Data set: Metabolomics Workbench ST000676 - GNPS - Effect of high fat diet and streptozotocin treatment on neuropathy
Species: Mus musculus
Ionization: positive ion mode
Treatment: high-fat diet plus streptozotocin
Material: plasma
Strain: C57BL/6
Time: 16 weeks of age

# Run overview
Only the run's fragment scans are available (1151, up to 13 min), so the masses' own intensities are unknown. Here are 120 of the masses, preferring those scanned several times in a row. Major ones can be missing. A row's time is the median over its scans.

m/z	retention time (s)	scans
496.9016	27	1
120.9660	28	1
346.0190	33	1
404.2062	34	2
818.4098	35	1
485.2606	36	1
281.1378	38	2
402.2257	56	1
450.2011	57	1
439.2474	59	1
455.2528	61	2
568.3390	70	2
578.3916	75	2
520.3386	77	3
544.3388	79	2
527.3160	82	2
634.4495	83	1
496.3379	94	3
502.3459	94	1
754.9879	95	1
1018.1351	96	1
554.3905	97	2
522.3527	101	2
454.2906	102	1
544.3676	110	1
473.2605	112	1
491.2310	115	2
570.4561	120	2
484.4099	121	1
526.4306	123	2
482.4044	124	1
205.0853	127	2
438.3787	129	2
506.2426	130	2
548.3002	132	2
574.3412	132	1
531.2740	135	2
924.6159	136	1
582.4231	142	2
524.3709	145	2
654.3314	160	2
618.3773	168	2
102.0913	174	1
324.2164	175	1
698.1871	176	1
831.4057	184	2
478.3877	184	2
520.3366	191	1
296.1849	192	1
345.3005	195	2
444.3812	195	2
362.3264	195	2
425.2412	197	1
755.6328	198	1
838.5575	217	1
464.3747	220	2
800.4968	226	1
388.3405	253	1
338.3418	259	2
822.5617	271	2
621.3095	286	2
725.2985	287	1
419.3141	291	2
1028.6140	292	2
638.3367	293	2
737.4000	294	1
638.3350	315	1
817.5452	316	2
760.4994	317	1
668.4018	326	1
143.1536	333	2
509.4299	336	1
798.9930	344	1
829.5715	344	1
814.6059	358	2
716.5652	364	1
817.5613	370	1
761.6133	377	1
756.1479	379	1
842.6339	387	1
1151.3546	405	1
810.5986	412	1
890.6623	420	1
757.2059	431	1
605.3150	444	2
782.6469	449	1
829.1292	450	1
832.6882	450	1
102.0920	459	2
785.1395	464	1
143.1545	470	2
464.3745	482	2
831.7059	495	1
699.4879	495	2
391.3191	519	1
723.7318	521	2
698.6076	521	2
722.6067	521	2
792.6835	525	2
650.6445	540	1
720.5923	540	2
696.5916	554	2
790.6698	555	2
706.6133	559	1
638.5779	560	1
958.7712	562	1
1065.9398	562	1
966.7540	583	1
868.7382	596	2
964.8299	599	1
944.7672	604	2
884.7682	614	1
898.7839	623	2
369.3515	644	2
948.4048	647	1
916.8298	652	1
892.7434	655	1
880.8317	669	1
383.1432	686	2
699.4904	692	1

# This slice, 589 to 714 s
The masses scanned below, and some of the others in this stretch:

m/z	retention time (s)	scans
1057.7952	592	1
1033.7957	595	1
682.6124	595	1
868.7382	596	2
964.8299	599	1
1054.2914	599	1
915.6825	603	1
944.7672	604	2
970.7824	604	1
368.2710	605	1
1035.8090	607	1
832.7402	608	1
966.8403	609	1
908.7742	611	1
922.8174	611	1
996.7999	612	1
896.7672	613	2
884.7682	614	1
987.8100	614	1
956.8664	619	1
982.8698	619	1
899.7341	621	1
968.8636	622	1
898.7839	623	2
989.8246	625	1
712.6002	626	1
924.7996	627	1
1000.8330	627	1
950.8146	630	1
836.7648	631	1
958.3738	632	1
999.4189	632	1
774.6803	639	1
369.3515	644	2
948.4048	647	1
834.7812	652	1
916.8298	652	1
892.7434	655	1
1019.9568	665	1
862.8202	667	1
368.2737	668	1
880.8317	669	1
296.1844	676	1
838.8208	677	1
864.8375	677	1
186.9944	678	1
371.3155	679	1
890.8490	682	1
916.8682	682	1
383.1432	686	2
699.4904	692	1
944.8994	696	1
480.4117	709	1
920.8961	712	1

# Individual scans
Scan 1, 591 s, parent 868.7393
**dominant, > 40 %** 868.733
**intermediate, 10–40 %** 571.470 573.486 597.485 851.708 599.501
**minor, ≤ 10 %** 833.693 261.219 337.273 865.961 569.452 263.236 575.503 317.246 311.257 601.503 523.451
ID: [M+NH4]+ of TG 52:6, C55H94O6 (rule-based lipid annotation).
Peak formulas, by exact mass:
868.733 = C55H98NO6+ precursor
851.708 = C55H95O6+
599.501 = C39H67O4+
597.485 = C39H65O4+
573.486 = C37H65O4+
571.470 = C37H63O4+
337.273 = C21H37O3+

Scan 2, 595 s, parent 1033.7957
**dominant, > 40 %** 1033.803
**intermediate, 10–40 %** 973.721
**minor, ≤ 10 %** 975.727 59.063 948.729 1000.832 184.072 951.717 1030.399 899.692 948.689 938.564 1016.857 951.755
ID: Composition C67H105N2O6+; not identified further. This ion alone may not settle the call.
Peak formulas, by exact mass:
1033.803 = C67H105N2O6+ precursor
975.727 = C64H97NO6+•
973.721 = C65H97O6+
948.729 = C66H94NO3+

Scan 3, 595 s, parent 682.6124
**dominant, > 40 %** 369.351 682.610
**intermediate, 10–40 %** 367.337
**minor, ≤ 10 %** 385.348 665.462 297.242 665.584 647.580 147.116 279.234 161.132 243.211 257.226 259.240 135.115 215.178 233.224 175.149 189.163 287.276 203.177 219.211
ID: Composition C45H80NO3+; not identified further. Likely class: Steroids and steroid derivatives.
Peak formulas, by exact mass:
682.610 = C45H80NO3+ precursor
385.348 = C27H45O+
369.351 = C27H45+
367.337 = C27H43+
297.242 = C18H33O3+

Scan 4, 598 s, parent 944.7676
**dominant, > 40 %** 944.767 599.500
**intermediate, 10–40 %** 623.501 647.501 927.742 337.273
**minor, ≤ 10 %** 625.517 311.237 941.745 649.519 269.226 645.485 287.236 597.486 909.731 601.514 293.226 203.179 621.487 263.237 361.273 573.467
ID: Level 3: TG 58:10 | C61H98O6 | [M+NH4]+.
Peak formulas, by exact mass:
944.767 = C61H102NO6+ precursor
927.742 = C61H99O6+
909.731 = C61H97O5+
649.519 = C43H69O4+
647.501 = C43H67O4+
645.485 = C43H65O4+
625.517 = C41H69O4+
623.501 = C41H67O4+
621.487 = C41H65O4+
601.514 = C39H69O4+
599.500 = C39H67O4+
597.486 = C39H65O4+
337.273 = C21H37O3+
311.237 = C22H31O+
293.226 = C22H29+
287.236 = C20H31O+
269.226 = C20H29+
263.237 = C18H31O+
203.179 = C15H23+

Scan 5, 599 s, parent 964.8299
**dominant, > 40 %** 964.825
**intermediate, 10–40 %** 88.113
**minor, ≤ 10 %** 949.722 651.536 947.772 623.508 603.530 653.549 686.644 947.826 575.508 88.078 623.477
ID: Composition C62H110NO6+; not identified further. Likely class: Glycerolipids.
Peak formulas, by exact mass:
964.825 = C62H110NO6+ precursor
686.644 = C45H84NO3+
653.549 = C43H73O4+
651.536 = C43H71O4+
623.508 = C41H67O4+

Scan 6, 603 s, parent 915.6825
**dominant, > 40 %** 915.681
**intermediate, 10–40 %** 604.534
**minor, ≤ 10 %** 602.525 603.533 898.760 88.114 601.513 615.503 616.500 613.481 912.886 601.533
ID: Best ion formula, uncertain: C57H96KO6+.
Peak formulas, by exact mass:
915.681 = C57H96KO6+ precursor
615.503 = C39H67O5+
604.534 = C41H73K+•
603.533 = C39H71O4+
602.525 = C39H70O4+•
601.513 = C41H70K+

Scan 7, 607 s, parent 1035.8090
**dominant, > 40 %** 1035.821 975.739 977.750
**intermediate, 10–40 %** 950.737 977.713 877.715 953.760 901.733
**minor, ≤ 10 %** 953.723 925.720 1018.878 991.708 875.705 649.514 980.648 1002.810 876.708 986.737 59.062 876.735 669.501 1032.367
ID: Best ion formula, uncertain: C67H107N2O6+. This ion alone may not settle the call.
Peak formulas, by exact mass:
1035.821 = C67H107N2O6+ precursor
977.750 = C64H99NO6+•
975.739 = C65H99O6+
953.760 = C63H101O6+
953.723 = C65H95NO4+•
950.737 = C66H96NO3+
877.715 = C59H93N2O3+

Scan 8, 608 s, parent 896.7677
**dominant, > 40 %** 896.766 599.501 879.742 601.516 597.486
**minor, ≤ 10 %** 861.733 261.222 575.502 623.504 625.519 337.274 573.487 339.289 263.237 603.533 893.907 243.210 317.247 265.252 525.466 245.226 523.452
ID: [M+NH4]+ of TG 54:6, C57H98O6 (rule-based lipid annotation).
Peak formulas, by exact mass:
896.766 = C57H102NO6+ precursor
879.742 = C57H99O6+
861.733 = C57H97O5+
625.519 = C41H69O4+
623.504 = C41H67O4+
603.533 = C39H71O4+
601.516 = C39H69O4+
599.501 = C39H67O4+
597.486 = C39H65O4+
575.502 = C37H67O4+
573.487 = C37H65O4+
339.289 = C21H39O3+
337.274 = C21H37O3+
263.237 = C18H31O+
261.222 = C18H29O+
243.210 = C18H27+

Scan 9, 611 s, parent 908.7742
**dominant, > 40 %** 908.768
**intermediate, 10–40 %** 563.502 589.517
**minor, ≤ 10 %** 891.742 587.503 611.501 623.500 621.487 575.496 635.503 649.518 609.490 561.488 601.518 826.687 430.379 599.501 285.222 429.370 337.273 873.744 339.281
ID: Best ion formula, uncertain: C58H102NO6+.
Peak formulas, by exact mass:
908.768 = C58H102NO6+ precursor
891.742 = C58H99O6+
826.687 = C52H92NO6+
649.518 = C43H69O4+
635.503 = C42H67O4+
623.500 = C41H67O4+
621.487 = C41H65O4+
611.501 = C40H67O4+
609.490 = C40H65O4+
601.518 = C39H69O4+
599.501 = C39H67O4+
589.517 = C38H69O4+
587.503 = C38H67O4+
563.502 = C36H67O4+
561.488 = C36H65O4+
429.370 = C29H49O2+
337.273 = C21H37O3+
285.222 = C20H29O+

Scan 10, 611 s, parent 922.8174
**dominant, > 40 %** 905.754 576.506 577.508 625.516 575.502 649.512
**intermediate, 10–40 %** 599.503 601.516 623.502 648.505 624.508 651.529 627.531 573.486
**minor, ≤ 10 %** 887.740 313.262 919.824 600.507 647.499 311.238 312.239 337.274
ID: Best ion formula, uncertain: C60H108NO5+. This ion alone may not settle the call.
Peak formulas, by exact mass:
627.531 = C41H71O4+
625.516 = C41H69O4+
624.508 = C41H68O4+•
623.502 = C41H67O4+
601.516 = C39H69O4+
599.503 = C39H67O4+
577.508 = C36H67NO4+•
575.502 = C37H67O4+
573.486 = C37H65O4+
337.274 = C21H37O3+
311.238 = C22H31O+

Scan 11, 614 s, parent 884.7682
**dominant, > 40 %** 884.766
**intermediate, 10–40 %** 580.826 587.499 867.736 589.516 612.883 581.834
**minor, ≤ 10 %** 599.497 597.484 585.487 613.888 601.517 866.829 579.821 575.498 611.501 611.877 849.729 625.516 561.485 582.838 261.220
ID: Composition C56H102NO6+; not identified further.

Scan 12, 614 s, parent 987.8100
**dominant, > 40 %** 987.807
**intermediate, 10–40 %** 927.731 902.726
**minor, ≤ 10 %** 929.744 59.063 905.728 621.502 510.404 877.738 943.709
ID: A weak lead: PS O-50:2, C56H108NO9P, [M+NH4]+. This scan alone may not settle the call.
Peak formulas, by exact mass:
987.807 = C56H112N2O9P+ precursor
927.731 = C53H102NO9P+•
905.728 = C50H102N2O9P+
902.726 = C51H101NO9P+

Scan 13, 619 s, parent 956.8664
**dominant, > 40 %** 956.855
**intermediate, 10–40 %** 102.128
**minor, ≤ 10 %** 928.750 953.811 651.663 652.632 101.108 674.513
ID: Best ion formula, uncertain: C61H114NO6+. This scan alone may not settle the call.

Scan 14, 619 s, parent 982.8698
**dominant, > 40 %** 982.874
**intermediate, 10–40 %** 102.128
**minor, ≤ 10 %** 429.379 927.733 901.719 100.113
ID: Best ion formula, uncertain: C63H116NO6+. This scan alone may not settle the call.

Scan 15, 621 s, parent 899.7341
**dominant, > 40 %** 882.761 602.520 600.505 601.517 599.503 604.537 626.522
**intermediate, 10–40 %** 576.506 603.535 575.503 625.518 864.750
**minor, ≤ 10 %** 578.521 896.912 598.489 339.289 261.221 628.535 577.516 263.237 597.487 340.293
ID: Best ion formula, uncertain: C54H100NaO8+. This ion alone may not settle the call.
Peak formulas, by exact mass:
626.522 = C39H71NaO4+•
625.518 = C39H70NaO4+
261.221 = C18H29O+

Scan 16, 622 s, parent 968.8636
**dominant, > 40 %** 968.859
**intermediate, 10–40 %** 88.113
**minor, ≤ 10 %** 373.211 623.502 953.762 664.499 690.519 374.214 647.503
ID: Best ion formula, uncertain: C62H114NO6+. This scan alone may not settle the call.

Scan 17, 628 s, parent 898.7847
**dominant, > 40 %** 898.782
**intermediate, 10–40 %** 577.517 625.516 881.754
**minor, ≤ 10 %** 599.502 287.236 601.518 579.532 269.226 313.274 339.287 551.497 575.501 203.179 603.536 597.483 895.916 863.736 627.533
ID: triacylglycerol; TG 54:5; C57H100O6; [M+NH4]+. Sum composition; the individual chains are not resolved.
Peak formulas, by exact mass:
898.782 = C57H104NO6+ precursor
881.754 = C57H101O6+
625.516 = C41H69O4+
601.518 = C39H69O4+
599.502 = C39H67O4+
579.532 = C37H71O4+
577.517 = C37H69O4+
575.501 = C37H67O4+
313.274 = C19H37O3+
287.236 = C20H31O+
269.226 = C20H29+

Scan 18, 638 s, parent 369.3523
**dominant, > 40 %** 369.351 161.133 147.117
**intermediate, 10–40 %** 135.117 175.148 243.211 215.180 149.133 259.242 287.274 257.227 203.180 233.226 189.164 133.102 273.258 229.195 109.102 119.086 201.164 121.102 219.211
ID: Composition C27H45+; not identified further. Likely class: Steroids and steroid derivatives.
Peak formulas, by exact mass:
369.351 = C27H45+ precursor
287.274 = C21H35+
273.258 = C20H33+
259.242 = C19H31+
257.227 = C19H29+
243.211 = C18H27+
233.226 = C17H29+
229.195 = C17H25+
219.211 = C16H27+
215.180 = C16H23+
203.180 = C15H23+
201.164 = C15H21+
189.164 = C14H21+
175.148 = C13H19+
161.133 = C12H17+
149.133 = C11H17+
147.117 = C11H15+
135.117 = C10H15+
133.102 = C10H13+
121.102 = C9H13+
119.086 = C9H11+
109.102 = C8H13+

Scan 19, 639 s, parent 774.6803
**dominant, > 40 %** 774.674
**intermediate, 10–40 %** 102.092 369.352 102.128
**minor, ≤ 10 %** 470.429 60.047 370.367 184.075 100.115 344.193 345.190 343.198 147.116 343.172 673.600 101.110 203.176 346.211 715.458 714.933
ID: Small ions: 102.128 C6H16N+, 102.092 C5H12NO+.

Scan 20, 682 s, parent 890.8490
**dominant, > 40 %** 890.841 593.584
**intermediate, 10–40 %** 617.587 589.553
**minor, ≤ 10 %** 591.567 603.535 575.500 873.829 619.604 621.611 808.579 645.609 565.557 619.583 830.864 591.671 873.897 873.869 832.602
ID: Level 4: C57H108O5 | [M+NH4]+.
Peak formulas, by exact mass:
873.829 = C57H109O5+
617.587 = C41H77O3+
593.584 = C39H77O3+
591.567 = C39H75O3+
589.553 = C39H73O3+

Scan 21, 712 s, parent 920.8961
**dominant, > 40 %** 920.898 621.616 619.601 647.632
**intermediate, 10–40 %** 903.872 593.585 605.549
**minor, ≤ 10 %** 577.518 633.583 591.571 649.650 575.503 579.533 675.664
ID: Best ion formula, uncertain: C59H118NO5+.
Peak formulas, by exact mass:
920.898 = C59H118NO5+ precursor
903.872 = C59H115O5+
647.632 = C43H83O3+
621.616 = C41H81O3+
619.601 = C41H79O3+
593.585 = C39H77O3+

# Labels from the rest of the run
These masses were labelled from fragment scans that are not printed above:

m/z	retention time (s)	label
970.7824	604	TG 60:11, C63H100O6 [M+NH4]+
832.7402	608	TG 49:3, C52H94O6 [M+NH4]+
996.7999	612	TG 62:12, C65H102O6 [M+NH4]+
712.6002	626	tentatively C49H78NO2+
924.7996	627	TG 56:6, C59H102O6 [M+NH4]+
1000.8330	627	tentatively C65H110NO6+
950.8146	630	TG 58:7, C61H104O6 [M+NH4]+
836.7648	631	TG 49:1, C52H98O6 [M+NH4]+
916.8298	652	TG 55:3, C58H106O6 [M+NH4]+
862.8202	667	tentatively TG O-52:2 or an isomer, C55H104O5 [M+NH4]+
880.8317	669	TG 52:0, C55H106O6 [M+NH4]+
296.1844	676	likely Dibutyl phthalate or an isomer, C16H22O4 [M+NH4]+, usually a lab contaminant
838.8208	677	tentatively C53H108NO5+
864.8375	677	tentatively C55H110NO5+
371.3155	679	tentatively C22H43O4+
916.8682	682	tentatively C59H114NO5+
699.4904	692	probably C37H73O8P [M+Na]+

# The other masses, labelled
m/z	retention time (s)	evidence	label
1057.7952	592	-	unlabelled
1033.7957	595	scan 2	probably C67H105N2O6+
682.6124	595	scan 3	C45H80NO3+
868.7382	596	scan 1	TG 52:6, C55H94O6 [M+NH4]+
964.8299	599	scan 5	C62H110NO6+
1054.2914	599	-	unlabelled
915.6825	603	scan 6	tentatively C57H96KO6+
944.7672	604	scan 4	TG 58:10, C61H98O6 [M+NH4]+
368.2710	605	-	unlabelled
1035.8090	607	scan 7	tentatively C67H107N2O6+
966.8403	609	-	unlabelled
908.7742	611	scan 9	tentatively C58H102NO6+
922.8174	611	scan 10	tentatively C60H108NO5+
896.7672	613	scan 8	TG 54:6, C57H98O6 [M+NH4]+
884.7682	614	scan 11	probably C56H102NO6+
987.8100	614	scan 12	tentatively PS O-50:2, C56H108NO9P [M+NH4]+
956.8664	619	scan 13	tentatively C61H114NO6+
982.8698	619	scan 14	tentatively C63H116NO6+
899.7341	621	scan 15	tentatively C54H100NaO8+
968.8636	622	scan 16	tentatively C62H114NO6+
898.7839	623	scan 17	TG 54:5, C57H100O6 [M+NH4]+
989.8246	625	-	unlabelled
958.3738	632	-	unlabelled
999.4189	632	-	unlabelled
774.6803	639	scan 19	unlabelled
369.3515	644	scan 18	C27H45+
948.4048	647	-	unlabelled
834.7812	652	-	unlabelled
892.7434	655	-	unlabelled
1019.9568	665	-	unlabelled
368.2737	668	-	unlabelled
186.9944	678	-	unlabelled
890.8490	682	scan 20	probably C57H108O5 [M+NH4]+
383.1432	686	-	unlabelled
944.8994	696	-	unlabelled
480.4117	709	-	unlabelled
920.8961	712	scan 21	tentatively C59H118NO5+